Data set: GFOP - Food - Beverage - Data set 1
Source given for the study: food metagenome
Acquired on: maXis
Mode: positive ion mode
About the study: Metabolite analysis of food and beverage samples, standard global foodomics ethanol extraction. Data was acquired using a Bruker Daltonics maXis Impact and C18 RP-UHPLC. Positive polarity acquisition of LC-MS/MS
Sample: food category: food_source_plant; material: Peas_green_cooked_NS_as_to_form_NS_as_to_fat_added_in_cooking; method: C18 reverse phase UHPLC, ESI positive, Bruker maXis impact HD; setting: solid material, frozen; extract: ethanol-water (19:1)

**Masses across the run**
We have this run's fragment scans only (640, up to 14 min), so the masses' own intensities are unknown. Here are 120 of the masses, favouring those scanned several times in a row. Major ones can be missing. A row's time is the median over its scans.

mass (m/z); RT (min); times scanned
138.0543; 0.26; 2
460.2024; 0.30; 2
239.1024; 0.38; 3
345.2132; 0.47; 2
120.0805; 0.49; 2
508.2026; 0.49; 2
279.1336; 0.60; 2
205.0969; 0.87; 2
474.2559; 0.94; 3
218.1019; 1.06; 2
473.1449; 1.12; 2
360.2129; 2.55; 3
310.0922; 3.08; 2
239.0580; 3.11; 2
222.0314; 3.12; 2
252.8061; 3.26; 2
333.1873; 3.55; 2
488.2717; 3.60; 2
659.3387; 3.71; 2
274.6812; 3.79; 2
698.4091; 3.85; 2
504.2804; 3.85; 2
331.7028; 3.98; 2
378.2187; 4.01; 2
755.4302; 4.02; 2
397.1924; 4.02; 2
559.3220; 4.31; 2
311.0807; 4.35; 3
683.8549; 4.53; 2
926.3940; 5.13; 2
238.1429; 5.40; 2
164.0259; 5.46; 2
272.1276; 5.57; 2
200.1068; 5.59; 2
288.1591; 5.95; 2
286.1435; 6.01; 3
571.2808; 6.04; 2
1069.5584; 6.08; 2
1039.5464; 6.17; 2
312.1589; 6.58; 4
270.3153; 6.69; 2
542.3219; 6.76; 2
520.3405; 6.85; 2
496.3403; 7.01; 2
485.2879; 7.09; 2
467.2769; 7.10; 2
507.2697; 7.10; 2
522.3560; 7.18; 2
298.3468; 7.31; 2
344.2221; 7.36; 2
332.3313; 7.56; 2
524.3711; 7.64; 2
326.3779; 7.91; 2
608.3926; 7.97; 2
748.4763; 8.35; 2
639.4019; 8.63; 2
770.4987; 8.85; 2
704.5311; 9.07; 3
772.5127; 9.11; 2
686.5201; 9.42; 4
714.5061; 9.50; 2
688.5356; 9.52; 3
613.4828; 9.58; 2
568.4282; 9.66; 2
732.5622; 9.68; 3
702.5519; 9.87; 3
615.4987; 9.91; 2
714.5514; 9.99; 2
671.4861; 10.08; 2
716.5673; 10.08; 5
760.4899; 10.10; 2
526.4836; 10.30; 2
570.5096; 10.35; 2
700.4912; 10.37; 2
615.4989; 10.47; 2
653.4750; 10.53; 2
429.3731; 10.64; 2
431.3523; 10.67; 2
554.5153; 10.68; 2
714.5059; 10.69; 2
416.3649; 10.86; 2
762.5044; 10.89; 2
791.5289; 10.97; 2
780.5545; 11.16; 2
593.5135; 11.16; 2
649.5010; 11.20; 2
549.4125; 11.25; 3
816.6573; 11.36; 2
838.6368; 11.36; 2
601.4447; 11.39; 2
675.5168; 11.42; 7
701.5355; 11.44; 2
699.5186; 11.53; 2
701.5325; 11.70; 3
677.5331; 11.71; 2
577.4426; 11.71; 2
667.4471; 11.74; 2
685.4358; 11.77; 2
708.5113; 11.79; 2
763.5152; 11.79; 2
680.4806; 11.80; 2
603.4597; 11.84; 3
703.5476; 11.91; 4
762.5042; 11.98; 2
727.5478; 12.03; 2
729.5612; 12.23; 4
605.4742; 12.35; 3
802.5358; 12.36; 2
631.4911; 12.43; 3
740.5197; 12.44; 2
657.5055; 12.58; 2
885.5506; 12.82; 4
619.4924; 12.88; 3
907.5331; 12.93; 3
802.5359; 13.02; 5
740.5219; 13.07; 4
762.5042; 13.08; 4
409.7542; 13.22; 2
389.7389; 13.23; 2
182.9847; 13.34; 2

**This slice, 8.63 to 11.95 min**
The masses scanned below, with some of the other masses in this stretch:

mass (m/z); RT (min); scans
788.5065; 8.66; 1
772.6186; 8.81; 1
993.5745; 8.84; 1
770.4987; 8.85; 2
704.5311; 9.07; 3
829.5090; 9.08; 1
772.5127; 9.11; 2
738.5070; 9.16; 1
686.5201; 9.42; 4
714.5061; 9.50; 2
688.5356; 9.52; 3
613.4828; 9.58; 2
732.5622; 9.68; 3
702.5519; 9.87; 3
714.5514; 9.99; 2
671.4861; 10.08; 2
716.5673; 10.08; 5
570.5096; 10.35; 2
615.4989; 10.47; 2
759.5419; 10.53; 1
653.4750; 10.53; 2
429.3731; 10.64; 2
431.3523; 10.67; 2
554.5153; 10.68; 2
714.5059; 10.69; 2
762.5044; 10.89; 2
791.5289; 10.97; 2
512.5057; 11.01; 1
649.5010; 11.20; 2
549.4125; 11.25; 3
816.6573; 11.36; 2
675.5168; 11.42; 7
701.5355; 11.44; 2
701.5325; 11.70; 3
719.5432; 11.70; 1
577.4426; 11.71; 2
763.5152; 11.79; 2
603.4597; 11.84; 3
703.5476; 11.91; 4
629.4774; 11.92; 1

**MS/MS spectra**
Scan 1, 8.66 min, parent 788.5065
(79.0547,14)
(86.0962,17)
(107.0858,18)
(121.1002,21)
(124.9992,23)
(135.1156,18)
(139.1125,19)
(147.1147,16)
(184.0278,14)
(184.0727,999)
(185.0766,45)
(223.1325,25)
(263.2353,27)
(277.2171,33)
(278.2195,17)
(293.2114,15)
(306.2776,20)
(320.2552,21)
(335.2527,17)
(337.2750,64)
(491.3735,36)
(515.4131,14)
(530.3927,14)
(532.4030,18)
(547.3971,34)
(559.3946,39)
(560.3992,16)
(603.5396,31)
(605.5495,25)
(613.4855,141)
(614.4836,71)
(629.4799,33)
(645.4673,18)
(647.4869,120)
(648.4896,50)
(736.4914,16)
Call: The ion is C41H75NO11P+. Class: Glycerophospholipids.
Peaks:
- 647.4869 = C39H67O7+
- 184.0727 = C5H15NO4P+

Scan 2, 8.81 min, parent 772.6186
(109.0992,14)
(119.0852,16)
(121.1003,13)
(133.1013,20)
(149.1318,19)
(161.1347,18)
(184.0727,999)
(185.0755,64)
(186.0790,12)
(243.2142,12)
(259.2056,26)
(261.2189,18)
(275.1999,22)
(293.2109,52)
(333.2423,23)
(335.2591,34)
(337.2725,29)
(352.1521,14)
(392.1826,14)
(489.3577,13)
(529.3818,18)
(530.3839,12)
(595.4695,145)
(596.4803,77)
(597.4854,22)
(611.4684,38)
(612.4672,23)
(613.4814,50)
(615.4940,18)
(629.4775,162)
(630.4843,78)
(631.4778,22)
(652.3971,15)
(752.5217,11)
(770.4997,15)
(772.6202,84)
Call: Lipid: PC O-36:2 (C44H86NO7P, [M+H]+).
Peaks:
- 772.6202 = C44H87NO7P+ (precursor)
- 630.4843 = C35H69NO6P+
- 596.4803 = C35H67NO4P+
- 595.4695 = C32H68O7P+
- 293.2109 = C18H29O3+
- 184.0727 = C5H15NO4P+

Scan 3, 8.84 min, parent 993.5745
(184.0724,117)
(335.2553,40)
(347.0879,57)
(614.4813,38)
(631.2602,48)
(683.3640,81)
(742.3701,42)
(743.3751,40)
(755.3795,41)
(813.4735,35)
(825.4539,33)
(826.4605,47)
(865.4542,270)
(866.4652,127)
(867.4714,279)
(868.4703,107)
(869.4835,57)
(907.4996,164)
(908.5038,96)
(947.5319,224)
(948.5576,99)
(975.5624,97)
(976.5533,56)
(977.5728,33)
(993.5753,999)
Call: Precursor loses H2O to 975.5624, C2H6O to 947.5319.

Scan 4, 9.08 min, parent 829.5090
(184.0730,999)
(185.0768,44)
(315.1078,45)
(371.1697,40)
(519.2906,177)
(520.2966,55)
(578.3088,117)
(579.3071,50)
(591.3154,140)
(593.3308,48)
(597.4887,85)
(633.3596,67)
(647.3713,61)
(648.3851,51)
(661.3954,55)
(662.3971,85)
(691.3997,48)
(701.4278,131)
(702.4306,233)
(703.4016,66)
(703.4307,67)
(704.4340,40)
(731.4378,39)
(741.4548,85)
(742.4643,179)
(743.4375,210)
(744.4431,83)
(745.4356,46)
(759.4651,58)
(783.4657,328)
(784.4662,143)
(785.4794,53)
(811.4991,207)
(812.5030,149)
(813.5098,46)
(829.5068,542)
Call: Precursor loses H2O to 811.4991, C2H6O to 783.4657.

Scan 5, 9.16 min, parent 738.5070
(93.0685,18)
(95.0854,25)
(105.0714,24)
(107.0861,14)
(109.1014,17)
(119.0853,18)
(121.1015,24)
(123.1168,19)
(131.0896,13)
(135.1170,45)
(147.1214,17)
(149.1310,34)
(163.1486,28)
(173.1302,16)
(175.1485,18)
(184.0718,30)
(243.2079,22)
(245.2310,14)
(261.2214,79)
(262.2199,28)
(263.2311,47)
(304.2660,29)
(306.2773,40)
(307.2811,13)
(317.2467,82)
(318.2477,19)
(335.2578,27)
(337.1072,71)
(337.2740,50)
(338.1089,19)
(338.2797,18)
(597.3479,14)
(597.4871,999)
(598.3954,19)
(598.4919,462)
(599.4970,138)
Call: phosphatidylethanolamine; PE 36:5; C41H72NO8P; [M+H]+. Only the total of carbons and double bonds is known.
Peaks:
- 597.4871 = C39H65O4+
- 337.2740 = C21H37O3+
- 337.1072 = C20H17O5+
- 317.2467 = C21H33O2+
- 261.2214 = C18H29O+
- 135.1170 = C10H15+

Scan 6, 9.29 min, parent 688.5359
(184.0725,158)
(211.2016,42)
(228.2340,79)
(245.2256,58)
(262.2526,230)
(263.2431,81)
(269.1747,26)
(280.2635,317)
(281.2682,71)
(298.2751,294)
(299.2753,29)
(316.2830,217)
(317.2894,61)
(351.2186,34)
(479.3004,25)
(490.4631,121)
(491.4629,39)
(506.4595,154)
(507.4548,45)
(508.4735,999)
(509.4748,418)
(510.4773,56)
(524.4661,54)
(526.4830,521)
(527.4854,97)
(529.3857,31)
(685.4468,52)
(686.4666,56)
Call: The ion is C38H74NO9+.
Peaks:
- 526.4830 = C32H64NO4+
- 524.4661 = C32H62NO4+
- 508.4735 = C32H62NO3+
- 507.4548 = C36H59O+
- 490.4631 = C32H60NO2+
- 316.2830 = C18H38NO3+
- 298.2751 = C18H36NO2+
- 280.2635 = C18H34NO+
- 262.2526 = C18H32N+
- 245.2256 = C18H29+

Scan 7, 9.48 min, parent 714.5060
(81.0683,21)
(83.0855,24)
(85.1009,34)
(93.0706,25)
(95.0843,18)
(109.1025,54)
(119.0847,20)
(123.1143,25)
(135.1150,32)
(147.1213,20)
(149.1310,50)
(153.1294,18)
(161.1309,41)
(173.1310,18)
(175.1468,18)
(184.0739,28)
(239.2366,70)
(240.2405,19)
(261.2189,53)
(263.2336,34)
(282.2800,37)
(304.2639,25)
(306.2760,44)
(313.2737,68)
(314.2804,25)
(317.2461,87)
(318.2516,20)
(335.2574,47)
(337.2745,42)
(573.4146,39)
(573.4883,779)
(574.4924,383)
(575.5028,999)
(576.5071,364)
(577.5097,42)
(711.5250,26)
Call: Fragments are those of a phosphatidylethanolamine. Mass fits PE 34:3, C39H72NO8P, as [M+H]+.
Peaks:
- 575.5028 = C37H67O4+
- 573.4883 = C37H65O4+
- 337.2745 = C21H37O3+
- 335.2574 = C21H35O3+
- 317.2461 = C21H33O2+
- 313.2737 = C19H37O3+
- 239.2366 = C16H31O+

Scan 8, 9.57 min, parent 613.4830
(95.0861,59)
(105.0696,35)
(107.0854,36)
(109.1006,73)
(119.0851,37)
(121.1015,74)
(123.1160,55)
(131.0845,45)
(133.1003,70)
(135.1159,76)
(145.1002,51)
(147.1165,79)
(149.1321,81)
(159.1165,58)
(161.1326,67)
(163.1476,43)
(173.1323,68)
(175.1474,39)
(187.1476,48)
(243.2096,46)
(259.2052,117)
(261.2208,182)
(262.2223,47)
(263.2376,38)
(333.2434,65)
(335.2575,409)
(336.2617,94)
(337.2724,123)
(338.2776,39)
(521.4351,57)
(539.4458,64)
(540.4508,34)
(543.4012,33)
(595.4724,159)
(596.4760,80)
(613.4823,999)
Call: Likely formula C39H64O5 ([M+H]+, ion C39H65O5+).
Peaks:
- 613.4823 = C39H65O5+ (precursor)
- 596.4760 = C39H64O4+•
- 595.4724 = C39H63O4+
- 543.4012 = C34H55O5+
- 539.4458 = C36H59O3+
- 521.4351 = C36H57O2+
- 337.2724 = C21H37O3+
- 335.2575 = C21H35O3+
- 333.2434 = C21H33O3+
- 263.2376 = C18H31O+
- 261.2208 = C18H29O+
- 259.2052 = C18H27O+
- 243.2096 = C18H27+
- 187.1476 = C14H19+
- 175.1474 = C13H19+
- 173.1323 = C13H17+
- 163.1476 = C12H19+
- 161.1326 = C12H17+
- 159.1165 = C12H15+
- 149.1321 = C11H17+
- 147.1165 = C11H15+
- 145.1002 = C11H13+
- 135.1159 = C10H15+
- 133.1003 = C10H13+
- 131.0845 = C10H11+
- 123.1160 = C9H15+
- 121.1015 = C9H13+
- 119.0851 = C9H11+
- 109.1006 = C8H13+
- 107.0854 = C8H11+
- 105.0696 = C8H9+
- 95.0861 = C7H11+

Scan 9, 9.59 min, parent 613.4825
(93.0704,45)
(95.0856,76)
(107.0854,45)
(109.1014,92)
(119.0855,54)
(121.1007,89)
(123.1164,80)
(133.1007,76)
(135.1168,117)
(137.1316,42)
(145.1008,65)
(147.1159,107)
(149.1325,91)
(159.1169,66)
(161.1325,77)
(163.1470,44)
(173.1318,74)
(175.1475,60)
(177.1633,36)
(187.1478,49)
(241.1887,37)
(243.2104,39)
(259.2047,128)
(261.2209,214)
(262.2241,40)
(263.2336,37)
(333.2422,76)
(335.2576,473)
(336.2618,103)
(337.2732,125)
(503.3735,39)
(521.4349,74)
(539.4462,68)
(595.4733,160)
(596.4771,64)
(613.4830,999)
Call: Likely formula C39H64O5 ([M+H]+, ion C39H65O5+).
Peaks:
- 613.4830 = C39H65O5+ (precursor)
- 595.4733 = C39H63O4+
- 539.4462 = C36H59O3+
- 521.4349 = C36H57O2+
- 503.3735 = C31H51O5+
- 337.2732 = C21H37O3+
- 335.2576 = C21H35O3+
- 333.2422 = C21H33O3+
- 261.2209 = C18H29O+
- 259.2047 = C18H27O+
- 243.2104 = C18H27+
- 187.1478 = C14H19+
- 177.1633 = C13H21+
- 175.1475 = C13H19+
- 173.1318 = C13H17+
- 163.1470 = C12H19+
- 161.1325 = C12H17+
- 159.1169 = C12H15+
- 149.1325 = C11H17+
- 147.1159 = C11H15+
- 145.1008 = C11H13+
- 137.1316 = C10H17+
- 135.1168 = C10H15+
- 133.1007 = C10H13+
- 123.1164 = C9H15+
- 121.1007 = C9H13+
- 119.0855 = C9H11+
- 109.1014 = C8H13+
- 107.0854 = C8H11+
- 95.0856 = C7H11+
- 93.0704 = C7H9+

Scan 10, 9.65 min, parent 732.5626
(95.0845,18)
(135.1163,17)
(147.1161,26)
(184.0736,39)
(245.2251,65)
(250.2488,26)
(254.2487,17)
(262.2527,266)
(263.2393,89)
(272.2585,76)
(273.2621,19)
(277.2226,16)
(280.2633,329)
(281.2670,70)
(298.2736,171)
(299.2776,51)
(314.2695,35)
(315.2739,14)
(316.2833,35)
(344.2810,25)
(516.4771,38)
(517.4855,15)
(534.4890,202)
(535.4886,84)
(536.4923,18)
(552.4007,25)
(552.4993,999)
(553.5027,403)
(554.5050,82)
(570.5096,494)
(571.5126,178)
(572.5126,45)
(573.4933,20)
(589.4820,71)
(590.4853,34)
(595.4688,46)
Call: Likely formula C40H77NO10 ([M+H]+, ion C40H78NO10+). Class: Sphingolipids.
Peaks:
- 589.4820 = C37H65O5+
- 570.5096 = C34H68NO5+
- 552.4993 = C34H66NO4+
- 535.4886 = C38H63O+
- 534.4890 = C34H64NO3+
- 298.2736 = C18H36NO2+
- 280.2633 = C18H34NO+
- 272.2585 = C16H34NO2+
- 262.2527 = C18H32N+
- 245.2251 = C18H29+

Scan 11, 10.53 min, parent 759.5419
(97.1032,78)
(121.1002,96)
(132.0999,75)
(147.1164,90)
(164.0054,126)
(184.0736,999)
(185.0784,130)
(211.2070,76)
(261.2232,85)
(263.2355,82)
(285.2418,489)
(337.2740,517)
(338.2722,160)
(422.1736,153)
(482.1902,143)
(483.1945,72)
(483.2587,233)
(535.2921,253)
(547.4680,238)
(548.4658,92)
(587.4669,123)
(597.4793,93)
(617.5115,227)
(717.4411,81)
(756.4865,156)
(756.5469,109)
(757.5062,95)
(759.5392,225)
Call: Fragments with one fitting formula: 147.1164 C11H15+, 121.1002 C9H13+.

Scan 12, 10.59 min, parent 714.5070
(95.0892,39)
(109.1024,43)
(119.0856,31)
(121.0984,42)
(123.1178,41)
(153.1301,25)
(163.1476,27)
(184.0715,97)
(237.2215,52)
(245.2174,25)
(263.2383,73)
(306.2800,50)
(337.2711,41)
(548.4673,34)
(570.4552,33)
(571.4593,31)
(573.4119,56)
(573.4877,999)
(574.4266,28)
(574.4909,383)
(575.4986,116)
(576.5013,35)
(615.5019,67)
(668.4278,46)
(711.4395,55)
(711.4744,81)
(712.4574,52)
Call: The ion is C39H73NO8P+. This scan alone may not settle the call.
Peaks:
- 573.4877 = C37H65O4+
- 337.2711 = C21H37O3+
- 306.2800 = C20H36NO+
- 237.2215 = C16H29O+

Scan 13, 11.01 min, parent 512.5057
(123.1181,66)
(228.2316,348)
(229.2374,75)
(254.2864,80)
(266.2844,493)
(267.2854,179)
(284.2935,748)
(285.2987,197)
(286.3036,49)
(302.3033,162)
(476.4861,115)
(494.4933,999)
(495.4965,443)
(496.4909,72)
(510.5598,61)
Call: Tentatively the lipid Cer 32:0;O2 (C32H65NO3, [M+H]+).
Peaks:
- 494.4933 = C32H64NO2+
- 302.3033 = C18H40NO2+
- 284.2935 = C18H38NO+
- 266.2844 = C18H36N+
- 228.2316 = C14H30NO+

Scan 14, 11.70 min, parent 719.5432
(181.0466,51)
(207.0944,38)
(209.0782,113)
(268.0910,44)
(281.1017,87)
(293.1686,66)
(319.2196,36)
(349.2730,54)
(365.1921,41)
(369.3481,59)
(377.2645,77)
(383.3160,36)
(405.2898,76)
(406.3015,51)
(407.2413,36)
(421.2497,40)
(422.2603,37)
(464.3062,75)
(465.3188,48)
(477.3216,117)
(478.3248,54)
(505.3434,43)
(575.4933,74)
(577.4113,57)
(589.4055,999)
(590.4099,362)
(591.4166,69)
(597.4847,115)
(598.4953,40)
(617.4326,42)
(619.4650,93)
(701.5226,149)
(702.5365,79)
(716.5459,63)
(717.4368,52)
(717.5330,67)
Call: Tentative composition C41H76NaO8+. This ion alone may not settle the call.
Peaks:
- 589.4055 = C33H58NaO7+
- 377.2645 = C21H38NaO4+
- 365.1921 = C18H30NaO6+
- 349.2730 = C22H37O3+
- 281.1017 = C14H17O6+
- 209.0782 = C9H14NaO4+
- 181.0466 = C7H10NaO4+

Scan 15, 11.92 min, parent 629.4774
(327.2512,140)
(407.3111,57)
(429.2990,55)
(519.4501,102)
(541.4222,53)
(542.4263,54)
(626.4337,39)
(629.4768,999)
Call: Tentative composition C37H66NaO6+.
Peaks:
- 629.4768 = C37H66NaO6+ (precursor)
- 542.4263 = C33H59NaO4+•
- 519.4501 = C35H60NaO+
- 429.2990 = C25H42NaO4+
- 407.3111 = C23H44NaO4+

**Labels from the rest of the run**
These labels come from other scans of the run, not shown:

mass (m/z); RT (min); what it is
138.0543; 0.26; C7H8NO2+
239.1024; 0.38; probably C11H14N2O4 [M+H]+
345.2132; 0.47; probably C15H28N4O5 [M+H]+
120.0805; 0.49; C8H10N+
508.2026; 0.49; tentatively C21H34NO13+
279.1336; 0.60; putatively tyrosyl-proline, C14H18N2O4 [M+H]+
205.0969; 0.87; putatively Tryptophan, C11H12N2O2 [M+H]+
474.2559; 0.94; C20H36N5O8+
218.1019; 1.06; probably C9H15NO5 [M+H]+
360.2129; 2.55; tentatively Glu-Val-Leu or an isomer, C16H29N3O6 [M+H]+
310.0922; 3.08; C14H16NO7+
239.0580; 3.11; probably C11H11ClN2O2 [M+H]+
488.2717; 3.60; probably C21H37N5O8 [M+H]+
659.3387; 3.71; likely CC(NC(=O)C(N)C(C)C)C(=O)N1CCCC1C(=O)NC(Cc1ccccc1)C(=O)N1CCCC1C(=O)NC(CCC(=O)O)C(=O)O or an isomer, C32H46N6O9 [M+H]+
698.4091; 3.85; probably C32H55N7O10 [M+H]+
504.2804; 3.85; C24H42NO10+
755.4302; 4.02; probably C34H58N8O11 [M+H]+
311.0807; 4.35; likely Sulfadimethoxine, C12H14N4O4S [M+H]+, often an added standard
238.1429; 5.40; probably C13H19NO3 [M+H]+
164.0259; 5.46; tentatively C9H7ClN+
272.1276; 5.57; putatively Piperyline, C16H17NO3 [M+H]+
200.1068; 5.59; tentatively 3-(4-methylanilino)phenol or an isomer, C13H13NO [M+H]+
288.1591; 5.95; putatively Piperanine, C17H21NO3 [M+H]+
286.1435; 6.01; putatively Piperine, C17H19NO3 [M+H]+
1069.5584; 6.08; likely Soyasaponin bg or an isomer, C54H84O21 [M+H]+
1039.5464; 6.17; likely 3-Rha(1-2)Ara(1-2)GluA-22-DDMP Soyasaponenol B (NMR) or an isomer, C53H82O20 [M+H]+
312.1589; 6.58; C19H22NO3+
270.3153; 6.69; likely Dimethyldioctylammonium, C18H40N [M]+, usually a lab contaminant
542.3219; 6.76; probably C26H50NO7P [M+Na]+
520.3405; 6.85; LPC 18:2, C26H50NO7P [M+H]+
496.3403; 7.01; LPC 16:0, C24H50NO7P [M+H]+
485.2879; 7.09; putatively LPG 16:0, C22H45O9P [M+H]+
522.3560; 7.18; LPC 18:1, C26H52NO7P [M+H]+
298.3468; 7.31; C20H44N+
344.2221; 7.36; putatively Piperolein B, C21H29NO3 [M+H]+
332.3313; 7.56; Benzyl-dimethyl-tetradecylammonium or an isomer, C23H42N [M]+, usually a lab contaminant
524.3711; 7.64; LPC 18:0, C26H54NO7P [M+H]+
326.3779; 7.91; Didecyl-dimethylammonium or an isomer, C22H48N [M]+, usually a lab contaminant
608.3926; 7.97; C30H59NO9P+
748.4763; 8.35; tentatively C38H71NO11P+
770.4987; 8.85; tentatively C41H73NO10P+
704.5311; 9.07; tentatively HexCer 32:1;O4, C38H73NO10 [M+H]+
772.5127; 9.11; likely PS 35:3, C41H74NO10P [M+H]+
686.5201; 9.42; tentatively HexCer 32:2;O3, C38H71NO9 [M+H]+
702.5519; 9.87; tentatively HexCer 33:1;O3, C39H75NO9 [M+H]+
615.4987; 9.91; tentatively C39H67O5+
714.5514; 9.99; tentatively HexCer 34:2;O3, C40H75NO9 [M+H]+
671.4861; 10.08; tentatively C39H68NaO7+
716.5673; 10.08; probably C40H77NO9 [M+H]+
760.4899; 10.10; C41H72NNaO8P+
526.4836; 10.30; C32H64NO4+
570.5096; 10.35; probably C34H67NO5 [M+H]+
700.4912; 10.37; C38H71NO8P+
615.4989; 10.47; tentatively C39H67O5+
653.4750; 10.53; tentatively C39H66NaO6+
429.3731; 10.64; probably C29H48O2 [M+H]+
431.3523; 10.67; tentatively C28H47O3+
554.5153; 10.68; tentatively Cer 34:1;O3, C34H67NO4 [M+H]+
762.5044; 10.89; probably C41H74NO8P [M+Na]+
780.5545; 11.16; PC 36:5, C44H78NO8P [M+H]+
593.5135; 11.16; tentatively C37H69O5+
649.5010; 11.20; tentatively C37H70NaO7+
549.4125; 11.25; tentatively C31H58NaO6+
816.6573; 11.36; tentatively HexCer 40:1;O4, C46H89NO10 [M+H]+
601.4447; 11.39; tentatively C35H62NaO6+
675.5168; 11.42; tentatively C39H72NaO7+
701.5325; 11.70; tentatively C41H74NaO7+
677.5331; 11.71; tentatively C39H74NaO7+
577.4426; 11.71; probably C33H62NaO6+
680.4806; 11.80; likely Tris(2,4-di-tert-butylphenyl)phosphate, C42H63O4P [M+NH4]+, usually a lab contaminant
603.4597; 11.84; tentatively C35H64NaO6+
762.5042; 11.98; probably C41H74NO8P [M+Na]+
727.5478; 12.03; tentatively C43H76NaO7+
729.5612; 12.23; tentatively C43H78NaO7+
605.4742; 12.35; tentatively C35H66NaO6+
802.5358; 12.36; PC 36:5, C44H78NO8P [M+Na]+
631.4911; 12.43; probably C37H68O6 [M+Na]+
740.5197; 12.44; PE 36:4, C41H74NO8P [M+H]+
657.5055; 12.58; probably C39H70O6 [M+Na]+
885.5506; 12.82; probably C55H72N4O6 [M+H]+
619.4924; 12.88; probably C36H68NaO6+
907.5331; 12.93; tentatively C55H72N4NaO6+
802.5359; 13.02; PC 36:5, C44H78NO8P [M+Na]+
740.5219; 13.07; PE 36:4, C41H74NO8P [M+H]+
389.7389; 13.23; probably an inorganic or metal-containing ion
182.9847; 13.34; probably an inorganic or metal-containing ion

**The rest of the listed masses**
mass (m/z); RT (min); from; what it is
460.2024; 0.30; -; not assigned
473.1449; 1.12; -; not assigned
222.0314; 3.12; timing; probably [M+H-NH3]+ of the molecule that gives 239.0580 (C11H11ClN2O2)
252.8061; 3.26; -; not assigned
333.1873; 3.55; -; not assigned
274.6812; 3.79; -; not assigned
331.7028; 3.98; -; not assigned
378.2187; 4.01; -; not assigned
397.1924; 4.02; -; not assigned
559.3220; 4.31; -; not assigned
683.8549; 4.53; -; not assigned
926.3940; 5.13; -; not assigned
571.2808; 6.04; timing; probably [2M+H]+ of the molecule that gives 286.1435 (putatively Piperine)
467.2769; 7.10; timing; probably [M+H-H2O]+ of the molecule that gives 485.2879 (putatively LPG 16:0)
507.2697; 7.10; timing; probably [M+Na]+ of the molecule that gives 485.2879 (putatively LPG 16:0)
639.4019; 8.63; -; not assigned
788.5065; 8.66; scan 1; C41H75NO11P+
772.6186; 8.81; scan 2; PC O-36:2, C44H86NO7P [M+H]+
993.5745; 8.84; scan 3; not assigned
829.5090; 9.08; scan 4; not assigned
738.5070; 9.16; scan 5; PE 36:5, C41H72NO8P [M+H]+
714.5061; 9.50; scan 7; PE 34:3, C39H72NO8P [M+H]+
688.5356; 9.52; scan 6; C38H74NO9+
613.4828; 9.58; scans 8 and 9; probably C39H64O5 [M+H]+
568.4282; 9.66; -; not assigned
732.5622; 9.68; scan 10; probably C40H77NO10 [M+H]+
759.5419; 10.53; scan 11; not assigned
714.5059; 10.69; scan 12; probably C39H73NO8P+
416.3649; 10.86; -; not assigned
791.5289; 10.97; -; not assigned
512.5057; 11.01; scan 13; tentatively Cer 32:0;O2, C32H65NO3 [M+H]+
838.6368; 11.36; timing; probably [M+Na]+ of the molecule that gives 816.6573 (tentatively HexCer 40:1;O4)
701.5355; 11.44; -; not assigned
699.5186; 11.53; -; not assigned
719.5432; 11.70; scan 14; tentatively C41H76NaO8+
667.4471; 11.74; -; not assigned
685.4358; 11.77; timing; probably [M+Na]+ of the molecule that gives 680.4806 (likely Tris(2,4-di-tert-butylphenyl)phosphate), usually a lab contaminant
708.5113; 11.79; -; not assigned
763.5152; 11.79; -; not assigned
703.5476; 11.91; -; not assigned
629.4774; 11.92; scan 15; tentatively C37H66NaO6+
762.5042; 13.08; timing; probably [M+Na]+ of the molecule that gives 740.5219 (PE 36:4)
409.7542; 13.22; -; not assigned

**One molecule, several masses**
- At 3.11 min, 2 masses probably come from one molecule, C11H11ClN2O2: 239.0580 [M+H]+ and 222.0314 [M+H-NH3]+.
- At 6.01 min, 2 masses probably come from one molecule, putatively Piperine (C17H19NO3): 286.1435 [M+H]+ and 571.2808 [2M+H]+.
- At 7.09 min, 3 masses probably come from one molecule, putatively LPG 16:0 (C22H45O9P): 485.2879 [M+H]+, 507.2697 [M+Na]+ and 467.2769 [M+H-H2O]+.
- At 11.36 min, 2 masses probably come from one molecule, tentatively HexCer 40:1;O4 (C46H89NO10): 816.6573 [M+H]+ and 838.6368 [M+Na]+.
- At 11.80 min, 2 masses probably come from one molecule, likely Tris(2,4-di-tert-butylphenyl)phosphate (C42H63O4P), usually a lab contaminant: 680.4806 [M+NH4]+ and 685.4358 [M+Na]+.
- At 13.07 min, 2 masses probably come from one molecule, PE 36:4 (C41H74NO8P): 740.5219 [M+H]+ and 762.5042 [M+Na]+.